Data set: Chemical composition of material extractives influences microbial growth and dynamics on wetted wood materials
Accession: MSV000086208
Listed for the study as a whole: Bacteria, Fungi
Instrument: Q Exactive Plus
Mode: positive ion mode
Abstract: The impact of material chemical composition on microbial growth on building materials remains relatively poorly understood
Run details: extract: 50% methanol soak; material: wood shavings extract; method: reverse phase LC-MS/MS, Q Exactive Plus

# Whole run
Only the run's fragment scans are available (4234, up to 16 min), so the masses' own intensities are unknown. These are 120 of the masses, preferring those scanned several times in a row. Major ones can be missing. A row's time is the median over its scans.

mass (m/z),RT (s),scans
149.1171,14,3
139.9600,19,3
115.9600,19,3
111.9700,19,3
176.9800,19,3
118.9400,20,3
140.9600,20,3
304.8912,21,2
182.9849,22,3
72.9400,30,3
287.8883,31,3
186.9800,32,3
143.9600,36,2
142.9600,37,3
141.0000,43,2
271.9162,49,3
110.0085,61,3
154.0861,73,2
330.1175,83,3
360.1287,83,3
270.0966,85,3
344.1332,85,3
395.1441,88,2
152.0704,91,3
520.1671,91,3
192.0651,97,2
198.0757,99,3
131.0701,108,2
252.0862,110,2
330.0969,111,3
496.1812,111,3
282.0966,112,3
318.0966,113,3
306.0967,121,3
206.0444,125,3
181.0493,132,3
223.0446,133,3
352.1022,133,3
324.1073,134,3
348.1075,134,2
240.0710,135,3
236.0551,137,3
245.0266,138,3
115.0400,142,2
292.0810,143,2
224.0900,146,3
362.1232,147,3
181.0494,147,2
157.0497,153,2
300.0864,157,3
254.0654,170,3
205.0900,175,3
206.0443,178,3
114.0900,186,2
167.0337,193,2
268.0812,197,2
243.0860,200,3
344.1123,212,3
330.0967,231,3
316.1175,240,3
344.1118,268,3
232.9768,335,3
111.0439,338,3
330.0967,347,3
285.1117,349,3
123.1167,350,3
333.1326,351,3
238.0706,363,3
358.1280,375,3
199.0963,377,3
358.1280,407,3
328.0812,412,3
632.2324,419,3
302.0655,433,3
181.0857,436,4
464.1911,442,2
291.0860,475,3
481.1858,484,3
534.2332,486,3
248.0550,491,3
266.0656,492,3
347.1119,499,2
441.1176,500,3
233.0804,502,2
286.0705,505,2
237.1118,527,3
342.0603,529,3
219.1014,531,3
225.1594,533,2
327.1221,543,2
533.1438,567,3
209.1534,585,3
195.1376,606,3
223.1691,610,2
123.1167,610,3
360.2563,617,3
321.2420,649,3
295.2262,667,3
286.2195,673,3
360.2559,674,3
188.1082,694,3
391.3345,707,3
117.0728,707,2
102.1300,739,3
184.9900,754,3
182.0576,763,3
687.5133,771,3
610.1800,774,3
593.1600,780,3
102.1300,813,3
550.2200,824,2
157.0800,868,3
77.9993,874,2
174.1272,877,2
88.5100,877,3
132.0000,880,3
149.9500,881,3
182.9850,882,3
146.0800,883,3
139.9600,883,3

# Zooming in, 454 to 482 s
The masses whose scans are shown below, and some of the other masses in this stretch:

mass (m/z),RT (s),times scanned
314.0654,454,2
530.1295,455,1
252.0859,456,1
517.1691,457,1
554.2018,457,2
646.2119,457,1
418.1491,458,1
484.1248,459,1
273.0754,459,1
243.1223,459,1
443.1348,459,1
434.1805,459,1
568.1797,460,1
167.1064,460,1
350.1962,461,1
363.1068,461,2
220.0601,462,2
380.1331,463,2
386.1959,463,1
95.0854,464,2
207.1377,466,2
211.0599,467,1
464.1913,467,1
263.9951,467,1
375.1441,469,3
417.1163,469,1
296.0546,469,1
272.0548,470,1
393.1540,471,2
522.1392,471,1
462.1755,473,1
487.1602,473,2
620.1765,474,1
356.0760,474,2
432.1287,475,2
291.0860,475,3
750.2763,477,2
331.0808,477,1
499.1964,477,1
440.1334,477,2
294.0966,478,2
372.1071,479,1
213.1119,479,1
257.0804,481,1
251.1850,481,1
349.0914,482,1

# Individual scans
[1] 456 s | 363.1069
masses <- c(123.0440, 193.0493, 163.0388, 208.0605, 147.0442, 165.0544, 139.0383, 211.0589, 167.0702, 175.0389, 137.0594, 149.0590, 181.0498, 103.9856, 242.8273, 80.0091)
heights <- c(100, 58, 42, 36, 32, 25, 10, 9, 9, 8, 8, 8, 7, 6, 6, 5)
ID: Ion formula C18H19O8+; adduct and structure open. (p = 1.00).
Peaks:
123.0440 C7H7O2+
137.0594 C8H9O2+
139.0383 C7H7O3+
147.0442 C9H7O2+
149.0590 C9H9O2+
163.0388 C9H7O3+
165.0544 C9H9O3+
167.0702 C9H11O3+
175.0389 C10H7O3+
181.0498 C9H9O4+
193.0493 C10H9O4+
211.0589 C10H11O5+

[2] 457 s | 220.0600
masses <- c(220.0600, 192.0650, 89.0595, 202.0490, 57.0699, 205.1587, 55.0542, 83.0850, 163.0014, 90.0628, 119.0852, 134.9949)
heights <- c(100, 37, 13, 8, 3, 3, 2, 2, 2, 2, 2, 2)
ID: Ion formula C11H10NO4+; adduct and structure open. (p = 0.99).
Peaks:
192.0650 C10H10NO3+
202.0490 C11H8NO3+
220.0600 C11H10NO4+ precursor

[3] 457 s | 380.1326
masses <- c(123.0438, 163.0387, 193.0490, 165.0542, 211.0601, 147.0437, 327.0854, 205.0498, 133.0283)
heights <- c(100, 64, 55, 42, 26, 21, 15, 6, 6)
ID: Likely formula C18H18O8 ([M+NH4]+, ion C18H22NO8+). (p = 1.00). Class: Flavonoids.
Peaks:
123.0438 C7H7O2+
133.0283 C8H5O2+
147.0437 C9H7O2+
163.0387 C9H7O3+
165.0542 C9H9O3+
193.0490 C10H9O4+
205.0498 C11H9O4+
211.0601 C10H11O5+
327.0854 C18H15O6+

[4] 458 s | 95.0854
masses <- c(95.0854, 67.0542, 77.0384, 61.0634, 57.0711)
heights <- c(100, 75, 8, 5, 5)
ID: Ion formula C7H11+; adduct and structure open. (p = 0.99).
Peaks:
67.0542 C5H7+
95.0854 C7H11+ precursor

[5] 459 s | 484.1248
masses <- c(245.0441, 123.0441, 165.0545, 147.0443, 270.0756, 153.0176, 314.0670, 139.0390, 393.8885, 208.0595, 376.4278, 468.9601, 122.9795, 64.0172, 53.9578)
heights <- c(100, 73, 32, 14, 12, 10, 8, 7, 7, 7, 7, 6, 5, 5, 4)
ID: Small ions: 139.0390 C7H7O3+, 123.0441 C7H7O2+. Tentative formulas, best first: C24H22NO10+ 0.26. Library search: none.

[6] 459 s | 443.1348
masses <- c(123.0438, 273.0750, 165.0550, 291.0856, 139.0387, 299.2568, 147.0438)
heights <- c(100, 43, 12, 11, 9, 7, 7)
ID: Tentative formulas, best first: C23H23O9+ 0.38. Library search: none.

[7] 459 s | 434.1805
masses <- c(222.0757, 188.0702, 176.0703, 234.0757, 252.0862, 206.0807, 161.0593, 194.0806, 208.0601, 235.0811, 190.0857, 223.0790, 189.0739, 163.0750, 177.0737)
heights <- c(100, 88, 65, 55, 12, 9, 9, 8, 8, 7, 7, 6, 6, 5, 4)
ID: Ion formula probably C22H28NO8+. (p = 0.76).
Peaks:
161.0593 C10H9O2+
163.0750 C10H11O2+
176.0703 C10H10NO2+
188.0702 C11H10NO2+
190.0857 C11H12NO2+
194.0806 C10H12NO3+
206.0807 C11H12NO3+
208.0601 C10H10NO4+
222.0757 C11H12NO4+
234.0757 C12H12NO4+
252.0862 C12H14NO5+

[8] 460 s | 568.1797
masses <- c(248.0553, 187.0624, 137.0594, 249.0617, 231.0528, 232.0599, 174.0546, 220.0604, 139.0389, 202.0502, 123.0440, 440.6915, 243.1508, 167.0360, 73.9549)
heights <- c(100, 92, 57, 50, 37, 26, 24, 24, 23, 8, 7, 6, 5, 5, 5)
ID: Small ions: 123.0440 C7H7O2+. Tentative formulas, best first: C29H30NO11+ 0.26. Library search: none.

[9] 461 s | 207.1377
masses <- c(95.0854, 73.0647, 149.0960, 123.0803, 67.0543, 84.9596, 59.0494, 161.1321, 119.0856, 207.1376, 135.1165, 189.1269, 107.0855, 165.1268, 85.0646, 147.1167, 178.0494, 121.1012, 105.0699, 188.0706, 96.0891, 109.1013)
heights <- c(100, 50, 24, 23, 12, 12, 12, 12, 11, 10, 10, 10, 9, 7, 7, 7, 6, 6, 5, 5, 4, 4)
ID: Ion formula C13H19O2+; adduct and structure open. (p = 0.99).
Peaks:
59.0494 C3H7O+
67.0543 C5H7+
73.0647 C4H9O+
85.0646 C5H9O+
95.0854 C7H11+
105.0699 C8H9+
107.0855 C8H11+
109.1013 C8H13+
119.0856 C9H11+
121.1012 C9H13+
123.0803 C8H11O+
135.1165 C10H15+
147.1167 C11H15+
149.0960 C10H13O+
161.1321 C12H17+
165.1268 C11H17O+
189.1269 C13H17O+
207.1376 C13H19O2+ precursor

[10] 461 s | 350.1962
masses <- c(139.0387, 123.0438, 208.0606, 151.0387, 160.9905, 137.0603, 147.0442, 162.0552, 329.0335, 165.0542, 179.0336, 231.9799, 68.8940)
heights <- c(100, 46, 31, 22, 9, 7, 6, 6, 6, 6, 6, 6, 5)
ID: Ion formula probably C19H28NO5+. (p = 0.73).
Peaks:
123.0438 C7H7O2+
137.0603 C8H9O2+
139.0387 C7H7O3+
147.0442 C9H7O2+
151.0387 C8H7O3+
162.0552 C9H8NO2+
165.0542 C9H9O3+
179.0336 C9H7O4+
208.0606 C10H10NO4+

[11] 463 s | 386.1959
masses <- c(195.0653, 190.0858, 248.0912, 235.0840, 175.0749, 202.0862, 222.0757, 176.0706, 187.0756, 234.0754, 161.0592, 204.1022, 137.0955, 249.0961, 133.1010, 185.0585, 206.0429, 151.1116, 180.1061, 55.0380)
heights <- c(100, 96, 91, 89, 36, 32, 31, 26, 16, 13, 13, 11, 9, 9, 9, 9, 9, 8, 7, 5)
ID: Ion formula probably C22H28NO5+. (p = 0.64).
Peaks:
133.1010 C10H13+
137.0955 C9H13O+
151.1116 C10H15O+
161.0592 C10H9O2+
175.0749 C11H11O2+
176.0706 C10H10NO2+
185.0585 C12H9O2+
187.0756 C12H11O2+
190.0858 C11H12NO2+
195.0653 C10H11O4+
202.0862 C12H12NO2+
204.1022 C12H14NO2+
222.0757 C11H12NO4+
234.0754 C12H12NO4+
235.0840 C12H13NO4+•
248.0912 C13H14NO4+

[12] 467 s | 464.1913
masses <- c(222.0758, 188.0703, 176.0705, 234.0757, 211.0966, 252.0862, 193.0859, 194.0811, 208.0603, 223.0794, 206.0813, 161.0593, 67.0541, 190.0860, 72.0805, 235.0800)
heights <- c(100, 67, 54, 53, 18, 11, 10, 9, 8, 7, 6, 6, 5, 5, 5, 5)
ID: Tentative formulas, best first: C23H30NO9+ 0.68. Assuming C23H30NO9+: peaks explained: 252.0862 C12H14NO5+, 234.0757 C12H12NO4+, 222.0758 C11H12NO4+, 211.0966 C11H15O4+, 208.0603 C10H10NO4+, 206.0813 C11H12NO3+, 194.0811 C10H12NO3+, 193.0859 C11H13O3+, 190.0860 C11H12NO2+, 188.0703 C11H10NO2+, 176.0705 C10H10NO2+, 161.0593 C10H9O2+, 67.0541 C5H7+. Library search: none.

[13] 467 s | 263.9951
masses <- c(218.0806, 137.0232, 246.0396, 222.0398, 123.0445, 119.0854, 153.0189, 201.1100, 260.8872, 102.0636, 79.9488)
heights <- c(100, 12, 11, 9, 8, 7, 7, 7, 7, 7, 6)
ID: Formula: undetermined. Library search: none.

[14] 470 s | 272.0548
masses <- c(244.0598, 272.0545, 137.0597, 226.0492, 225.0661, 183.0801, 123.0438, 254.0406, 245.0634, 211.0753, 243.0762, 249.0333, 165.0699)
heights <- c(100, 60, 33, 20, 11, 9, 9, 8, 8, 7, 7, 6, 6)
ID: Likely formula C14H9NO5 ([M+H]+, ion C14H10NO5+). (p = 0.86).
Peaks:
165.0699 C13H9+
226.0492 C13H8NO3+
244.0598 C13H10NO4+
272.0545 C14H10NO5+ precursor

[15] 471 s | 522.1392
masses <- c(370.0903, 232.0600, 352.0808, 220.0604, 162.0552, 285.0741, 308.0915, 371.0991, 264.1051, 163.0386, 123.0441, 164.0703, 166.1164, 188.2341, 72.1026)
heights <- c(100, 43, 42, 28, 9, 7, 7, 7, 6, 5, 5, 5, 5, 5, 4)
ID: Small ions: 123.0441 C7H7O2+. Tentative formulas, best first: C27H24NO10+ 0.49. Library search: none.

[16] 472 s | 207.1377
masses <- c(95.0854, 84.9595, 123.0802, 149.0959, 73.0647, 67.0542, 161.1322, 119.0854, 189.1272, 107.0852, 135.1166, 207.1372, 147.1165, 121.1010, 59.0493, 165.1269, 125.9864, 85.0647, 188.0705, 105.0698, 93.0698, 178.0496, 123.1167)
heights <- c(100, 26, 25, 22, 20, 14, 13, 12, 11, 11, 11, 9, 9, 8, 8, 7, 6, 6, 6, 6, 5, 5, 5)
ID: Ion formula C13H19O2+; adduct and structure open. (p = 1.00).
Peaks:
59.0493 C3H7O+
67.0542 C5H7+
73.0647 C4H9O+
85.0647 C5H9O+
93.0698 C7H9+
95.0854 C7H11+
105.0698 C8H9+
107.0852 C8H11+
119.0854 C9H11+
121.1010 C9H13+
123.0802 C8H11O+
123.1167 C9H15+
135.1166 C10H15+
147.1165 C11H15+
149.0959 C10H13O+
161.1322 C12H17+
165.1269 C11H17O+
189.1272 C13H17O+
207.1372 C13H19O2+ precursor
Possible structures for C13H18O2 [M+H]+ (probability):
4-Oxo-b-ionone, CC(=O)C=CC1=C(C)C(=O)CCC1(C)C (8%)
3,5,5-trimethyl-4-[(E)-3-oxobut-1-enyl]cyclohex-2-en-1-one, CC(=O)C=CC1C(C)=CC(=O)CC1(C)C (5%)
not listed (87%)

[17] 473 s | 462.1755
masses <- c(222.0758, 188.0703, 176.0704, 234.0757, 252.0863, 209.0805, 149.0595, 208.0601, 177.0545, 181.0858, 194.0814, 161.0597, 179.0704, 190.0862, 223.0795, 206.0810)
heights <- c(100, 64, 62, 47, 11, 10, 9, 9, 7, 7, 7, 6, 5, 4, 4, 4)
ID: Ion formula probably C23H28NO9+. (p = 0.51).
Peaks:
149.0595 C9H9O2+
161.0597 C10H9O2+
176.0704 C10H10NO2+
177.0545 C10H9O3+
179.0704 C10H11O3+
181.0858 C10H13O3+
188.0703 C11H10NO2+
190.0862 C11H12NO2+
194.0814 C10H12NO3+
206.0810 C11H12NO3+
208.0601 C10H10NO4+
209.0805 C11H13O4+
222.0758 C11H12NO4+
234.0757 C12H12NO4+
252.0863 C12H14NO5+

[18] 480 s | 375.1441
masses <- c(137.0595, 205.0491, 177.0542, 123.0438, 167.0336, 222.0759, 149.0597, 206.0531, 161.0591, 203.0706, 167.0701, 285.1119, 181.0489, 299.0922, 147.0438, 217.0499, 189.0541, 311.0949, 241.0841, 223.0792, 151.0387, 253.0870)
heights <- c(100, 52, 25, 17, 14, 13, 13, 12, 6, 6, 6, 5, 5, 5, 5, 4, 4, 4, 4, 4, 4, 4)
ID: Likely formula C20H22O7 ([M+H]+, ion C20H23O7+). (p = 0.92).
Peaks:
123.0438 C7H7O2+
137.0595 C8H9O2+
147.0438 C9H7O2+
149.0597 C9H9O2+
151.0387 C8H7O3+
161.0591 C10H9O2+
167.0336 C8H7O4+
167.0701 C9H11O3+
177.0542 C10H9O3+
181.0489 C9H9O4+
189.0541 C11H9O3+
203.0706 C12H11O3+
205.0491 C11H9O4+
217.0499 C12H9O4+
253.0870 C16H13O3+
285.1119 C17H17O4+
299.0922 C17H15O5+

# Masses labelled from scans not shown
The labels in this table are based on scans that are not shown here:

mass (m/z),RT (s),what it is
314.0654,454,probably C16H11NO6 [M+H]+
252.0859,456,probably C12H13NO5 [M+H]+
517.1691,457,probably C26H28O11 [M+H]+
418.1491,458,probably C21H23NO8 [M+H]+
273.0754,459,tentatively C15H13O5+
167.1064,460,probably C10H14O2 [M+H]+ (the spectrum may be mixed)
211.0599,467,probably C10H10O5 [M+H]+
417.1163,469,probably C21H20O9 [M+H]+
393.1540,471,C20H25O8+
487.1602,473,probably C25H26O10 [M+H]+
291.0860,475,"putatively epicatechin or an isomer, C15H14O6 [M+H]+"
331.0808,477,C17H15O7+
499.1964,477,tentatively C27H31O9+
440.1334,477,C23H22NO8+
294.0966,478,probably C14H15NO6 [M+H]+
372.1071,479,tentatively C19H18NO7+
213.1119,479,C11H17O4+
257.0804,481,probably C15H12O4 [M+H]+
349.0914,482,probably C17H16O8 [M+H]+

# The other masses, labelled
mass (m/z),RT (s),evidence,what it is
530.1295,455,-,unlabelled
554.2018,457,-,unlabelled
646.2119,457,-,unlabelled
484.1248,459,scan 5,unlabelled
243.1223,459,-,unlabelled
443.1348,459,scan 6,unlabelled
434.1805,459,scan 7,tentatively C22H28NO8+
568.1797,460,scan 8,unlabelled
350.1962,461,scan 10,tentatively C19H28NO5+
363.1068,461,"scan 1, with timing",probably [M+H]+ of the molecule that gives 380.1331 (C18H18O8)
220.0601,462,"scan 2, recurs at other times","C11H10NO4+ (perhaps background, or a peak's tail)"
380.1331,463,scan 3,probably C18H18O8 [M+NH4]+
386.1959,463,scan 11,tentatively C22H28NO5+
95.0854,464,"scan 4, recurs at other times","C7H11+ (perhaps background, or a peak's tail)"
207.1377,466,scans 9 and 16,C13H19O2+
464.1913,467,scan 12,unlabelled
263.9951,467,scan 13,unlabelled
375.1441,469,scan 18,probably C20H22O7 [M+H]+
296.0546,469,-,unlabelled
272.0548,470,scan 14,probably C14H9NO5 [M+H]+
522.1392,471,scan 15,unlabelled
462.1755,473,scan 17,tentatively C23H28NO9+
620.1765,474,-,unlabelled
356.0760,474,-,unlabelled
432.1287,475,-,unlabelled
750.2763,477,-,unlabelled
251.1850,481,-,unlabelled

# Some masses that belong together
- At 463 s, 2 masses probably come from one molecule, C18H18O8: 380.1331 [M+NH4]+ and 363.1068 [M+H]+.